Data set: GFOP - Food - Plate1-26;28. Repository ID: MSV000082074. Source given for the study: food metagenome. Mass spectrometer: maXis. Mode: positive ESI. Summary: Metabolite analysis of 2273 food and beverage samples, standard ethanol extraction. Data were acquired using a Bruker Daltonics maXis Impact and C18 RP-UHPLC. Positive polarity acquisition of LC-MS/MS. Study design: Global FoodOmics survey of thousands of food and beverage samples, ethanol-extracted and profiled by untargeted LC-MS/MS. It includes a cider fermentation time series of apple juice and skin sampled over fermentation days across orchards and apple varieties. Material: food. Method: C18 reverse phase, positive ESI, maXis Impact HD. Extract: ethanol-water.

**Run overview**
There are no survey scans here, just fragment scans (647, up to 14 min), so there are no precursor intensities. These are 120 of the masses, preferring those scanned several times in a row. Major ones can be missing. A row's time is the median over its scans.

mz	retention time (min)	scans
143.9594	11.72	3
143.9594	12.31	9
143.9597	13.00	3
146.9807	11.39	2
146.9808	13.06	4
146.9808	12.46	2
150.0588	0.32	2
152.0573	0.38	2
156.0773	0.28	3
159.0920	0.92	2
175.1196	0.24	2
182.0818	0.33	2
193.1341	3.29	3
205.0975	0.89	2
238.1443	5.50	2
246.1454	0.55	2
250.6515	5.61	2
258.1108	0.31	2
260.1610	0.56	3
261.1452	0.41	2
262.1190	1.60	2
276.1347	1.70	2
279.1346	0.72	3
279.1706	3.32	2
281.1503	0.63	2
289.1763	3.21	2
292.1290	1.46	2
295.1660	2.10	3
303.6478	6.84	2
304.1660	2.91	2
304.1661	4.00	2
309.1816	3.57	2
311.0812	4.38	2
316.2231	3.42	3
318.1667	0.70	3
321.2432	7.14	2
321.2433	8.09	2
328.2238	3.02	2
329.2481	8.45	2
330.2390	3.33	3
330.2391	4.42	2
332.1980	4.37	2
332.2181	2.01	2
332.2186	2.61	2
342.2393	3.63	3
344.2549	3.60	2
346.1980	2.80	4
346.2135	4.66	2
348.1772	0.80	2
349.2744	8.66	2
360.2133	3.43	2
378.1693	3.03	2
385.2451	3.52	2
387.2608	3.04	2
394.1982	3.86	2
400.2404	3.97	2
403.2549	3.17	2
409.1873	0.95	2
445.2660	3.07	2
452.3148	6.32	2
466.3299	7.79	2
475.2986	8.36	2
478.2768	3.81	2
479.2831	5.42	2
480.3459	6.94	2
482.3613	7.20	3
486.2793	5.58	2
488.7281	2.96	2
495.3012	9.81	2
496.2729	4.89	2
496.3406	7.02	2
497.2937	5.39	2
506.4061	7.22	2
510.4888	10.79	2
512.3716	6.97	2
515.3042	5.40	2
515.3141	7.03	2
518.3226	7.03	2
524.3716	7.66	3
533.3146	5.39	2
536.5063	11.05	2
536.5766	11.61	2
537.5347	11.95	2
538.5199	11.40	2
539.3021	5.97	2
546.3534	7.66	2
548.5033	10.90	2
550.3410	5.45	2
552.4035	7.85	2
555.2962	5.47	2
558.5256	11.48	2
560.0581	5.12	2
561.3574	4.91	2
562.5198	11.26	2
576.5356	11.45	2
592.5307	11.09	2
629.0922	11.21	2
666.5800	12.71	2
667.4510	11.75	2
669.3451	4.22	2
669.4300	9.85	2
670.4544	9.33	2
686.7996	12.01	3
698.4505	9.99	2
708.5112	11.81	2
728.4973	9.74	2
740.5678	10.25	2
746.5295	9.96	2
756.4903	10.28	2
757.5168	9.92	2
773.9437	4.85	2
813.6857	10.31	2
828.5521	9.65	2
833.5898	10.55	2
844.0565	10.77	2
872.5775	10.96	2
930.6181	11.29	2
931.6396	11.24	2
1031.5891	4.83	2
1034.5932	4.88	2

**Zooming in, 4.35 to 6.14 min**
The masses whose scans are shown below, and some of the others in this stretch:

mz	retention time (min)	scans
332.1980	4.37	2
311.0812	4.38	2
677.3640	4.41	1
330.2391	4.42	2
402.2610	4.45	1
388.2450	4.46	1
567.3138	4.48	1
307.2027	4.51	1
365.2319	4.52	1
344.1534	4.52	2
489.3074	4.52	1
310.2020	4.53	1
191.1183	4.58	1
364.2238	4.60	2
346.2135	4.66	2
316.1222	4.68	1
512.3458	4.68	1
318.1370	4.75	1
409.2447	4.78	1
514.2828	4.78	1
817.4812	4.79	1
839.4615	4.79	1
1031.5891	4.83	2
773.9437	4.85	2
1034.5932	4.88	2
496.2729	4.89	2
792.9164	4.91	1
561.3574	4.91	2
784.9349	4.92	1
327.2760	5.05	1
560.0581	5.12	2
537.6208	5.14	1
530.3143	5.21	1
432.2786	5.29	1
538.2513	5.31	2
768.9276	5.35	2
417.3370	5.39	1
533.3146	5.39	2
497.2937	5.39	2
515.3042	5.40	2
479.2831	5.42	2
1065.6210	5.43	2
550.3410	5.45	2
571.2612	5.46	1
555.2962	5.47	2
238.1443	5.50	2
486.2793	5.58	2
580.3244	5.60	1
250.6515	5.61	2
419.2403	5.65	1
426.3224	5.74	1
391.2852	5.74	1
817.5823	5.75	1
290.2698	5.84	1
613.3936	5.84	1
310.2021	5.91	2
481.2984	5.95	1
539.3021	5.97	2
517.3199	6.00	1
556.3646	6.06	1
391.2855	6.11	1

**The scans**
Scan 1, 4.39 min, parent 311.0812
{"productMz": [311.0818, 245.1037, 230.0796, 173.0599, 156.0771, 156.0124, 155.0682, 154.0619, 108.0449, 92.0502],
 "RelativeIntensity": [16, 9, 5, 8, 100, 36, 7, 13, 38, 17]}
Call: Likely Sulfadimethoxine, COc1cc(NS(=O)(=O)c2ccc(N)cc2)nc(OC)n1 (C12H14N4O4S, [M+H]+). (p = 0.79). Likely class: Benzene and substituted derivatives.
Assigned peaks:
m/z 92.0502 C6H6N+ (piece *c1ccc(N)cc1)
m/z 108.0449 C6H6NO+
m/z 154.0619 C6H8N3O2+ (piece *Nc1cc(OC)nc(OC)n1)
m/z 156.0124 C6H6NO2S+ (piece *S(=O)(=O)c1ccc(N)cc1)
m/z 156.0771 C6H10N3O2+ (piece *Nc1cc(OC)nc(OC)n1)
m/z 245.1037 C12H13N4O2+ (H2O2S lost)
m/z 311.0818 C12H15N4O4S+ precursor
Structure candidates for C12H14N4O4S [M+H]+, most likely first:
Sulfadimethoxine, COc1cc(NS(=O)(=O)c2ccc(N)cc2)nc(OC)n1 79%
sulphamoprine, COc1cc(OC)nc(NS(=O)(=O)c2ccc(N)cc2)n1 9%
Sulfadoxine, COc1ncnc(NS(=O)(=O)c2ccc(N)cc2)c1OC 5%
other 7%

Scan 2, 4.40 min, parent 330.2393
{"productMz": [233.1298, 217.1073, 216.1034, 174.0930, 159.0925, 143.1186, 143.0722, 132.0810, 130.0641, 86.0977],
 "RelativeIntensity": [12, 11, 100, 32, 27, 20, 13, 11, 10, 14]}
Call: Ion formula C16H32N3O4+; adduct and structure open. A better scan would help confirm this.

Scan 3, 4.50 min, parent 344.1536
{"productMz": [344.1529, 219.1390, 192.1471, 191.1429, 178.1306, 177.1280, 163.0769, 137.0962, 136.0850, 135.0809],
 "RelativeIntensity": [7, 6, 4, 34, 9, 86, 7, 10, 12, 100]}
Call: Ion formula probably C16H26NO5S+. (p = 0.84).
Assigned peaks:
m/z 135.0809 C9H11O+
m/z 137.0962 C9H13O+
m/z 177.1280 C12H17O+
m/z 191.1429 C13H19O+
m/z 219.1390 C14H19O2+
m/z 344.1529 C16H26NO5S+ precursor

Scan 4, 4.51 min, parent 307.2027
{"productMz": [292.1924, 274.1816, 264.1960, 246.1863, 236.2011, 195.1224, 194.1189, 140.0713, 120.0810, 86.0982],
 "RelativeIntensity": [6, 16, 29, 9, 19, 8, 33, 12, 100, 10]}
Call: C17H27N2O3+; most likely C17H26N2O3 as [M+H]+. No structure assigned. (p = 0.80). Likely class: Carboxylic acids and derivatives. A better scan would help confirm this.
Assigned peaks:
m/z 120.0810 C8H10N+
m/z 140.0713 C7H10NO2+
m/z 194.1189 C11H16NO2+
m/z 236.2011 C15H26NO+ (C2HNO2 lost)
m/z 246.1863 C16H24NO+ (CH3NO2 lost)
m/z 264.1960 C16H26NO2+ (HNCO lost)
Structure candidates for C17H26N2O3 [M+H]+, most likely first:
CCOC(=O)C(CC(C)C)NC(=O)C(N)Cc1ccccc1 (in silico) 14%
other 86%

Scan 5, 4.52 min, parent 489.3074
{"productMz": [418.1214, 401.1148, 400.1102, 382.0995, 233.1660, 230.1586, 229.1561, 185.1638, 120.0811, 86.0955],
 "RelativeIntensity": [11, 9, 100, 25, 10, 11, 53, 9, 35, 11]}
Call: Ion formula probably C26H41N4O5+. Some main peaks are unassigned, so the spectrum may be mixed.

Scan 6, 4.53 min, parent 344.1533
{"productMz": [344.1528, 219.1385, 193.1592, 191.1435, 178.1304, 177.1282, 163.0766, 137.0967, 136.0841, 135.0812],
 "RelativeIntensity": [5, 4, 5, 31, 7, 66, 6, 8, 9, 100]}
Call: Ion formula probably C16H26NO5S+. (p = 0.79).
Assigned peaks:
m/z 135.0812 C9H11O+
m/z 137.0967 C9H13O+
m/z 163.0766 C10H11O2+
m/z 177.1282 C12H17O+
m/z 191.1435 C13H19O+
m/z 193.1592 C13H21O+
m/z 219.1385 C14H19O2+
m/z 344.1528 C16H26NO5S+ precursor

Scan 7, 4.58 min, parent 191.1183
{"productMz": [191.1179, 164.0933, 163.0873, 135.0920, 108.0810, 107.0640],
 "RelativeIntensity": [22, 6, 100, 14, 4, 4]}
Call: C11H15N2O+; most likely C11H14N2O as [M+H]+. No structure assigned. (p = 0.87).
Assigned peaks:
m/z 108.0810 C7H10N+ (C4H5NO lost)
m/z 135.0920 C8H11N2+ (C3H4O lost)
m/z 163.0873 C9H11N2O+ (C2H4 lost)
m/z 191.1179 C11H15N2O+ precursor

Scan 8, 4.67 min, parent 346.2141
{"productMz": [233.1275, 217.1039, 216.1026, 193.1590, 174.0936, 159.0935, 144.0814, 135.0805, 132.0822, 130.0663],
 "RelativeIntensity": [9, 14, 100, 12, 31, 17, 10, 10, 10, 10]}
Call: [M+H]+ of C19H27N3O3; a weak lead is CCOC(=O)C(Cc1c[nH]c2ccccc12)NC(=O)C(N)CC(C)C or something close to it. (p = 0.63). Likely class: Carboxylic acids and derivatives.
Assigned peaks:
m/z 130.0663 C9H8N+
m/z 132.0822 C9H10N+
m/z 135.0805 C9H11O+
m/z 144.0814 C10H10N+
m/z 193.1590 C13H21O+
m/z 216.1026 C13H14NO2+

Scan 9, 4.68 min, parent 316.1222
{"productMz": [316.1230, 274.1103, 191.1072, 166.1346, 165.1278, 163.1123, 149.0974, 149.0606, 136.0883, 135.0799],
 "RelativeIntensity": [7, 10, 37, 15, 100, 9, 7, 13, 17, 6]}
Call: Low-mass fragments fit 165.1278 C11H17O+, 163.1123 C11H15O+. Formula candidates: C14H22NO5S+, score 0.31.

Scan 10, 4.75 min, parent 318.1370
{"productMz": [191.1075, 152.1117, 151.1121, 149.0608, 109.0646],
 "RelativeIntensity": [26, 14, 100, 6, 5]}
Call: Formula candidates: C17H21ClN3O+, score 0.72; C14H24NO5S+, score 0.21. If right, neutral C17H20ClN3O, [M+H]+. If C17H21ClN3O+: fragment formulas: 151.1121 C10H15O+, 109.0646 C7H9O+.

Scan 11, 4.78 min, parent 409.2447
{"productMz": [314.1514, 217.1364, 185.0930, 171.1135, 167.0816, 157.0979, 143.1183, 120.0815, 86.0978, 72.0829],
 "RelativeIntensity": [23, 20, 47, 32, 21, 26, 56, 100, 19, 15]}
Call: Low-mass fragments fit 171.1135 C8H15N2O2+, 157.0979 C7H13N2O2+, 143.1183 C7H15N2O+, 120.0815 C8H10N+. Commonly read as 120.0815 (phenylalanine immonium), though other structures fit. Formula candidates: C20H33N4O5+, score 0.08.

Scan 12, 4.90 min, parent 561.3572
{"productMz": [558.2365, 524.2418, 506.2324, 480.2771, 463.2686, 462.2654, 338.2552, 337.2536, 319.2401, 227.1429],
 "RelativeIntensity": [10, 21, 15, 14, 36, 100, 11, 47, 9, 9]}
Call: C28H53N2O7S+; most likely C28H49NO7S as [M+NH4]+. No structure assigned. (p = 0.82). Likely class: Steroids and steroid derivatives.
Assigned peaks:
m/z 227.1429 C16H19O+
m/z 319.2401 C19H31N2O2+
m/z 337.2536 C16H37N2O3S+
m/z 480.2771 C26H42NO5S+

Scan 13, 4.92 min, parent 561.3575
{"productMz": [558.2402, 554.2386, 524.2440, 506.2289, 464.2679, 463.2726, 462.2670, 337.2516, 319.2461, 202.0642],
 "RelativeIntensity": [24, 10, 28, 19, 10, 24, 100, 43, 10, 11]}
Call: C28H53N2O7S+; most likely C28H49NO7S as [M+NH4]+. No structure assigned. (p = 0.83). Likely class: Steroids and steroid derivatives.
Assigned peaks:
m/z 319.2461 C21H35S+
m/z 337.2516 C16H37N2O3S+
m/z 462.2670 C26H40NO4S+
m/z 464.2679 C22H42NO7S+ (C6H11N lost)

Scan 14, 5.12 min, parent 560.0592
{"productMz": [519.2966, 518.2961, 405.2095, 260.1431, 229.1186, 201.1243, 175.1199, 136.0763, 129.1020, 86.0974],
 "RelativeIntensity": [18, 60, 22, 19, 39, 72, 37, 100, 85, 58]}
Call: Low-mass fragments fit 136.0763 C8H10NO+, 86.0974 C5H12N+. Commonly read as 136.0763 (tyrosine immonium), 86.0974 (leucine or isoleucine immonium), though other structures fit.

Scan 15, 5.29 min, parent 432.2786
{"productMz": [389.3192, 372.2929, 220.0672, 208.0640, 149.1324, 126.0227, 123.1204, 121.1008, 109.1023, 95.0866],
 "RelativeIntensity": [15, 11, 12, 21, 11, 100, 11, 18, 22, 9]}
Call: Low-mass fragments fit 149.1324 C11H17+, 121.1008 C9H13+.

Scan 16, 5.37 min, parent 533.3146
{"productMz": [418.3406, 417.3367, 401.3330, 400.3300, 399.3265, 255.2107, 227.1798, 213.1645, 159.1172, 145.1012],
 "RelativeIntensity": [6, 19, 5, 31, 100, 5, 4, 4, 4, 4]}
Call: Ion formula C27H49O8S+; adduct and structure open.

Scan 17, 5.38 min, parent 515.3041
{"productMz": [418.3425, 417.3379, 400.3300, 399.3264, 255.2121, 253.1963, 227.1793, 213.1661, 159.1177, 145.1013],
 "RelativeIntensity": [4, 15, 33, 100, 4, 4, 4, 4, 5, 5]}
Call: Ion formula C27H47O7S+; adduct and structure open. Another ion of the same compound would help confirm this.

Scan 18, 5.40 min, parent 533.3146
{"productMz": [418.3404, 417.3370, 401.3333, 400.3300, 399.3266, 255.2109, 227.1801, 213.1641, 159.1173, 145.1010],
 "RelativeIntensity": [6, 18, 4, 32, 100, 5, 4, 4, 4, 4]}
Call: Ion formula C27H49O8S+; adduct and structure open.

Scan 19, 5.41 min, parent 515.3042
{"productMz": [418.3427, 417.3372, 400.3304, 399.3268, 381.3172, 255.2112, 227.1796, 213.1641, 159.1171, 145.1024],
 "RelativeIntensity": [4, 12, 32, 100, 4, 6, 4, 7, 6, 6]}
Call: Ion formula C27H47O7S+; adduct and structure open. Another ion of the same compound would help confirm this.

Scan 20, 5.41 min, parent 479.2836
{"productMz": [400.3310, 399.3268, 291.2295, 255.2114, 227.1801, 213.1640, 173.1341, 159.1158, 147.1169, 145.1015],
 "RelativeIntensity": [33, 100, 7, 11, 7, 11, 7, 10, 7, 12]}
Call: C27H43O5S+; most likely C27H46O7S as [M+H-2H2O]+. No structure assigned. (p = 0.80). Likely class: Steroids and steroid derivatives.
Assigned peaks:
m/z 145.1015 C11H13+
m/z 147.1169 C11H15+
m/z 213.1640 C16H21+
m/z 227.1801 C17H23+
m/z 255.2114 C19H27+
m/z 399.3268 C27H43O2+ (SO3 lost)

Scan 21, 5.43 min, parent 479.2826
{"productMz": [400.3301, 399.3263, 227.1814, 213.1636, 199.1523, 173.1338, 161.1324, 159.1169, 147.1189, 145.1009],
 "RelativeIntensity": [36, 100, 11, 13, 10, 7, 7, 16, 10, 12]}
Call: C27H43O5S+; most likely C27H46O7S as [M+H-2H2O]+. No structure assigned. (p = 0.80). Likely class: Steroids and steroid derivatives.
Assigned peaks:
m/z 145.1009 C11H13+
m/z 159.1169 C12H15+
m/z 161.1324 C12H17+
m/z 173.1338 C13H17+
m/z 199.1523 C12H23S+
m/z 213.1636 C16H21+
m/z 399.3263 C27H43O2+ (SO3 lost)

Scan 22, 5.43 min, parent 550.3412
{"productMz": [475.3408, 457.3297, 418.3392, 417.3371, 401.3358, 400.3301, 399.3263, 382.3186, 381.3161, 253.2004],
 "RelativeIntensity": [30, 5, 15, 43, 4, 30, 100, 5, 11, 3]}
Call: Ion formula C27H52NO8S+; adduct and structure open. Another ion of the same compound would help confirm this.

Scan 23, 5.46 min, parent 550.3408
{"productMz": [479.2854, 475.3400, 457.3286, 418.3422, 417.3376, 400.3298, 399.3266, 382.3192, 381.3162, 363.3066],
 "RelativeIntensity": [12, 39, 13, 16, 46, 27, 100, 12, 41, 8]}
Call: Ion formula C27H52NO8S+; adduct and structure open. Another ion of the same compound would help confirm this.

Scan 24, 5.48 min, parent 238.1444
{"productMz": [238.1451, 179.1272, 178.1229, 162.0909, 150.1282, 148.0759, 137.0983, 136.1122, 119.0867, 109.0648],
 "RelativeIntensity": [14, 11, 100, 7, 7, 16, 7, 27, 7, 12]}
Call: C13H20NO3+; most likely C13H19NO3 as [M+H]+. No structure assigned. (p = 0.85).
Assigned peaks:
m/z 109.0648 C7H9O+
m/z 119.0867 C9H11+
m/z 136.1122 C9H14N+
m/z 148.0759 C9H10NO+ (C4H10O2 lost)
m/z 150.1282 C10H16N+ (C3H4O3 lost)
m/z 162.0909 C10H12NO+ (C3H8O2 lost)
m/z 178.1229 C11H16NO+ (C2H4O2 lost)
m/z 238.1451 C13H20NO3+ precursor

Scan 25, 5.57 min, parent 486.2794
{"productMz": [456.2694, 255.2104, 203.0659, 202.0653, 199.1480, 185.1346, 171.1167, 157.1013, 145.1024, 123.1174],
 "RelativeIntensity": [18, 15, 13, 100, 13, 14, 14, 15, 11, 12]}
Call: Precursor loses CH2O to 456.2694. Low-mass fragments fit 171.1167 C13H15+, 157.1013 C12H13+, 123.1174 C9H15+.

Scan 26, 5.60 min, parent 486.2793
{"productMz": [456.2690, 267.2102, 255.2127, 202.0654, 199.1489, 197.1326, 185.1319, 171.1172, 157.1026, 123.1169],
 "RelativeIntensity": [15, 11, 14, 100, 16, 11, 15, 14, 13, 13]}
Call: Precursor loses CH2O to 456.2690. Low-mass fragments fit 171.1172 C13H15+, 123.1169 C9H15+.

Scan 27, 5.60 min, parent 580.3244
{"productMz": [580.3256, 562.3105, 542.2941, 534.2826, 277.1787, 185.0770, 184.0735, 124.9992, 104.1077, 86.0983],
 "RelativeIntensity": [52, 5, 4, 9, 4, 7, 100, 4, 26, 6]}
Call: Low-mass fragments fit 104.1077 C5H14NO+. Commonly read as 104.1077 (choline), though other structures fit. Formula candidates: C29H46N3O9+, score 0.34.

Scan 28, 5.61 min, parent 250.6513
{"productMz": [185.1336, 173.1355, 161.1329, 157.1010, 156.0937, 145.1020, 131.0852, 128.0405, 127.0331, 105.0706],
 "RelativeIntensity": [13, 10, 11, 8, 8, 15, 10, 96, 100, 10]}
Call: No annotation.

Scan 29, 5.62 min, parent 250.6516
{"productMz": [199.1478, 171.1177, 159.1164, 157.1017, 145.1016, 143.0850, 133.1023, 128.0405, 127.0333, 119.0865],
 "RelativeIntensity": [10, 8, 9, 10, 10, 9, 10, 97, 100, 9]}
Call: No annotation.

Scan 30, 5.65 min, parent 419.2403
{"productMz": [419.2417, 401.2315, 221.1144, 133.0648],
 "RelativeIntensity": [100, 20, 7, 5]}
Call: Ion formula probably C22H36NaO6+. (p = 0.90).
Assigned peaks:
m/z 133.0648 C9H9O+
m/z 401.2315 C22H34NaO5+ (H2O lost)
m/z 419.2417 C22H36NaO6+ precursor
Structure candidates for C22H36O6 [M+Na]+, most likely first:
COCCCCC(C)C(O)C=CC1C(O)CC(=O)C1CC=CCCCC(=O)O 5%
CC(O)CCC(C)(C)C(O)C=CC1C(O)CC(=O)C1CC=CCCCC(=O)O 5%
other 90%

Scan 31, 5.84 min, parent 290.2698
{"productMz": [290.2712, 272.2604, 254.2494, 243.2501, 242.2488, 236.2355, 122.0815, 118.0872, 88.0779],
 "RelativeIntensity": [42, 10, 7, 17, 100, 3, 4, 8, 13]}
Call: C16H36NO3+; most likely C16H35NO3 as [M+H]+. No structure assigned. (p = 0.81). Likely class: Organonitrogen compounds.
Assigned peaks:
m/z 118.0872 C5H12NO2+
m/z 242.2488 C15H32NO+ (CH4O2 lost)
m/z 254.2494 C16H32NO+ (2 H2O lost)
m/z 272.2604 C16H34NO2+ (H2O lost)
m/z 290.2712 C16H36NO3+ precursor
Structure candidates for C16H35NO3 [M+H]+, most likely first:
N,N-bis(2-hydroxyethyl)dodecan-1-amine oxide, CCCCCCCCCCCC[N+]([O-])(CCO)CCO 46%
other 54%

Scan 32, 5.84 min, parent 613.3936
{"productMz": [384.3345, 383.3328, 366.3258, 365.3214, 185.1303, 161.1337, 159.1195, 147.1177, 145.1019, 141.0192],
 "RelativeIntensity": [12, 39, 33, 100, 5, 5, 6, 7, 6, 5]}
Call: Low-mass fragments fit 161.1337 C12H17+, 147.1177 C11H15+, 145.1019 C11H13+.

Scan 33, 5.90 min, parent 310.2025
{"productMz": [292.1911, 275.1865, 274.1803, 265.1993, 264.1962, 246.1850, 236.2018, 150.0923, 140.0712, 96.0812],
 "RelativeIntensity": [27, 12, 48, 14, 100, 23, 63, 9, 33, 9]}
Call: Ion formula C17H28NO4+; adduct and structure open. (p = 0.99).
Assigned peaks:
m/z 96.0812 C6H10N+
m/z 140.0712 C7H10NO2+
m/z 150.0923 C9H12NO+
m/z 236.2018 C15H26NO+ (C2H2O3 lost)
m/z 246.1850 C16H24NO+ (CH2O2 + H2O lost)
m/z 264.1962 C16H26NO2+ (CH2O2 lost)
m/z 274.1803 C17H24NO2+ (2 H2O lost)
m/z 292.1911 C17H26NO3+ (H2O lost)

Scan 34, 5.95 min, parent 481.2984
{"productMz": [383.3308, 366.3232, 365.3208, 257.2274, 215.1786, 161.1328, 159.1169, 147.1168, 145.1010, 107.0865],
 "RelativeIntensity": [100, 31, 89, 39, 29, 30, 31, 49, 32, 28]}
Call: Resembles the [M+H-H2O]+ spectrum of CARP toxin (CC(CCCC(CO)COS(=O)(=O)O)C1CCC2C3C(O)CC4CC(O)CCC4(C)C3CC(O)C12C, m/z 515.3037); the precursor differs by -H2O2. That gives C27H45O5S+. Treat the relationship as a lead only.
Assigned peaks:
m/z 107.0865 C8H11+
m/z 145.1010 C11H13+
m/z 147.1168 C11H15+
m/z 159.1169 C12H15+
m/z 161.1328 C12H17+
m/z 257.2274 C19H29+
m/z 383.3308 C27H43O+ (H2O4S lost)

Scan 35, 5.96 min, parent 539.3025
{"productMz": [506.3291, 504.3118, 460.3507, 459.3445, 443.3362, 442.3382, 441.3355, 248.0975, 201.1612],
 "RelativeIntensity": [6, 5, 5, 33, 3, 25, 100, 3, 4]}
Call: C27H48NaO7S+; most likely C27H48O7S as [M+Na]+. No structure assigned. (p = 0.97). Likely class: Steroids and steroid derivatives.
Assigned peaks:
m/z 441.3355 C27H46NaO3+ (H2O4S lost)
m/z 459.3445 C27H48NaO4+ (SO3 lost)

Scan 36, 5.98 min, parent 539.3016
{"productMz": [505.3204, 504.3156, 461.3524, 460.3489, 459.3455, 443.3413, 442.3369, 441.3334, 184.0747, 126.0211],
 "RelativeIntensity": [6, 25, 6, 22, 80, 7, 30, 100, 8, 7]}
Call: C27H48NaO7S+; most likely C27H48O7S as [M+Na]+. No structure assigned. (p = 0.93). Likely class: Steroids and steroid derivatives. A better scan would help confirm this.
Assigned peaks:
m/z 441.3334 C27H46NaO3+ (H2O4S lost)
m/z 459.3455 C27H48NaO4+ (SO3 lost)

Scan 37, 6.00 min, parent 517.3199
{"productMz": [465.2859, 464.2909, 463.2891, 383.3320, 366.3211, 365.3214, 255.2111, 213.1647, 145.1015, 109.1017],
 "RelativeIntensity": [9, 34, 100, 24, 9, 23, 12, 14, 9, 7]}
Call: Appears at about the same time as scan 35, and the two masses fit one molecule, C27H48O7S, as [M+Na]+ there and [M+H]+ here. So this ion is probably C27H49O7S+.
Assigned peaks:
m/z 109.1017 C8H13+
m/z 145.1015 C11H13+
m/z 213.1647 C16H21+
m/z 255.2111 C19H27+
m/z 463.2891 C27H43O4S+ (3 H2O lost)

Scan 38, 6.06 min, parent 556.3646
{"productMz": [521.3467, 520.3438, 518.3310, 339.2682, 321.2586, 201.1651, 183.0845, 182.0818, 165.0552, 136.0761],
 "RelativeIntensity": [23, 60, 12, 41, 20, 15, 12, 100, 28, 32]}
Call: Tyr-DCA, CC(CCC(=O)NC(Cc1ccc(O)cc1)C(=O)O)C1CCC2C3CCC4CC(O)CCC4(C)C3CC(O)C12C or a close isomer (C33H49NO6, [M+H]+). (p = 0.92). Likely class: Steroids and steroid derivatives.
Assigned peaks:
m/z 136.0761 C8H10NO+
m/z 165.0552 C9H9O3+
m/z 182.0818 C9H12NO3+
m/z 201.1651 C15H21+
m/z 321.2586 C24H33+
m/z 339.2682 C24H35O+
m/z 520.3438 C33H46NO4+ (2 H2O lost)
Structure candidates for C33H49NO6 [M+H]+, most likely first:
Tyr-DCA, CC(CCC(=O)NC(Cc1ccc(O)cc1)C(=O)O)C1CCC2C3CCC4CC(O)CCC4(C)C3CC(O)C12C 35%
Tyr-CDCA, CC(CCC(=O)NC(Cc1ccc(O)cc1)C(=O)O)C1CCC2C3C(O)CC4CC(O)CCC4(C)C3CCC12C 5%
other 60%

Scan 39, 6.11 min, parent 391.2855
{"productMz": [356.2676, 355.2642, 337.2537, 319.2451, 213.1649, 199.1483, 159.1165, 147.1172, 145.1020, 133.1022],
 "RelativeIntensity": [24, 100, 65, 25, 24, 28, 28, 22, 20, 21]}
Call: C24H39O4+; most likely C24H38O4 as [M+H]+. No structure assigned. (p = 0.77). Likely class: Steroids and steroid derivatives.
Assigned peaks:
m/z 133.1022 C10H13+
m/z 145.1020 C11H13+
m/z 147.1172 C11H15+
m/z 159.1165 C12H15+
m/z 199.1483 C15H19+
m/z 213.1649 C16H21+
m/z 337.2537 C24H33O+ (3 H2O lost)
m/z 355.2642 C24H35O2+ (2 H2O lost)
Structure candidates for C24H38O4 [M+H]+, most likely first:
3beta,6beta-Dihydroxychol-4-en-24-oic Acid, CC(CCC(=O)O)C1CCC2C3CC(O)C4=CC(O)CCC4(C)C3CCC12C 6%
3beta,7beta-Dihydroxychol-5-en-24-oic Acid, CC(CCC(=O)O)C1CCC2C3C(O)C=C4CC(O)CCC4(C)C3CCC12C 6%
other 88%

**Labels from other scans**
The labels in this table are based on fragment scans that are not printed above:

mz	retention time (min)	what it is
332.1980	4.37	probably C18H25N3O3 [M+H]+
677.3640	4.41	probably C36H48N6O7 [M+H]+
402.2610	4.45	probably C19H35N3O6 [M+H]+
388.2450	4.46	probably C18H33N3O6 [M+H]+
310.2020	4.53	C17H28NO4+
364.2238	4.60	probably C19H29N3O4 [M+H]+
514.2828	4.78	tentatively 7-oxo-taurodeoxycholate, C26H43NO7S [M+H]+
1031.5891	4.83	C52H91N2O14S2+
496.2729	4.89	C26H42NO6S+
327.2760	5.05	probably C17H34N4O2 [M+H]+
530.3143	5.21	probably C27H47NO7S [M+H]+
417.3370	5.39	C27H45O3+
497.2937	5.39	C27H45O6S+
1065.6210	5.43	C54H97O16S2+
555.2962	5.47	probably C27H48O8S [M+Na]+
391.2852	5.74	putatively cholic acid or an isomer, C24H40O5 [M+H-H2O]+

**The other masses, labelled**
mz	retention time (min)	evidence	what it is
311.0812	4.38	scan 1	likely Sulfadimethoxine, C12H14N4O4S [M+H]+, often an added standard
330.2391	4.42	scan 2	probably C16H32N3O4+
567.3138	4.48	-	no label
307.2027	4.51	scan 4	probably C17H26N2O3 [M+H]+
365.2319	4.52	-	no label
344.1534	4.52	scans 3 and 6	tentatively C16H26NO5S+
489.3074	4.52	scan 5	tentatively C26H41N4O5+ (the spectrum may be mixed)
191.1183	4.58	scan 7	probably C11H14N2O [M+H]+
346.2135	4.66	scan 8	tentatively CCOC(=O)C(Cc1c[nH]c2ccccc12)NC(=O)C(N)CC(C)C or an isomer, C19H27N3O3 [M+H]+
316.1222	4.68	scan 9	no label
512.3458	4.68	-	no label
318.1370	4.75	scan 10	no label
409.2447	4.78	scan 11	no label
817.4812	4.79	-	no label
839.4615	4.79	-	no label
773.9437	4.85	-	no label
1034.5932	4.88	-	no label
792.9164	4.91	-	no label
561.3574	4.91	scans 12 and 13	probably C28H49NO7S [M+NH4]+
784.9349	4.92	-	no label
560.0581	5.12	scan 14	no label
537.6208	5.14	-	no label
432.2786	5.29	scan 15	no label
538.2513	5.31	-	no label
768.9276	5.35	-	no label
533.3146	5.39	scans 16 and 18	probably C27H49O8S+
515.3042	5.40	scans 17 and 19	probably C27H47O7S+
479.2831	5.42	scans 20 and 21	probably C27H46O7S [M+H-2H2O]+
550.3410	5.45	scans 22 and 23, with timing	probably [M+NH4]+ of the molecule that gives 555.2962 (C27H48O8S)
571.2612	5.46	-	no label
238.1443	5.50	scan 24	probably C13H19NO3 [M+H]+
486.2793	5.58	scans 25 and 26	no label
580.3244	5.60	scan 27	no label
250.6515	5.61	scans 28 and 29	no label
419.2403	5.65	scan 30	tentatively C22H36NaO6+
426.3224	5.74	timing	probably [M+NH4]+ of the molecule that gives 391.2852 (putatively cholic acid or an isomer)
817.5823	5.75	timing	probably [2M+H]+ of the molecule that gives 391.2852 (putatively cholic acid or an isomer)
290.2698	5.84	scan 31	probably C16H35NO3 [M+H]+
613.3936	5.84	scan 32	no label
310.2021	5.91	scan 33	C17H28NO4+
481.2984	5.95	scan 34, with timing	probably [M+H-2H2O]+ of the molecule that gives 517.3199 (C27H48O7S)
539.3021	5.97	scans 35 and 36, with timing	probably [M+Na]+ of the molecule that gives 517.3199 (C27H48O7S)
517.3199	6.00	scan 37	probably C27H48O7S [M+H]+
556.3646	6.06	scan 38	Tyr-DCA or an isomer, C33H49NO6 [M+H]+
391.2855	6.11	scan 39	probably C24H38O4 [M+H]+

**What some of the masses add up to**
- At 5.47 min, 2 masses probably come from one molecule, C27H48O8S: 555.2962 [M+Na]+ and 550.3410 [M+NH4]+.
- At 5.74 min, 3 masses probably come from one molecule, putatively cholic acid or an isomer (C24H40O5): 391.2852 [M+H-H2O]+, 426.3224 [M+NH4]+ and 817.5823 [2M+H]+.
- At 6.00 min, 3 masses probably come from one molecule, C27H48O7S: 517.3199 [M+H]+, 539.3021 [M+Na]+ and 481.2984 [M+H-2H2O]+.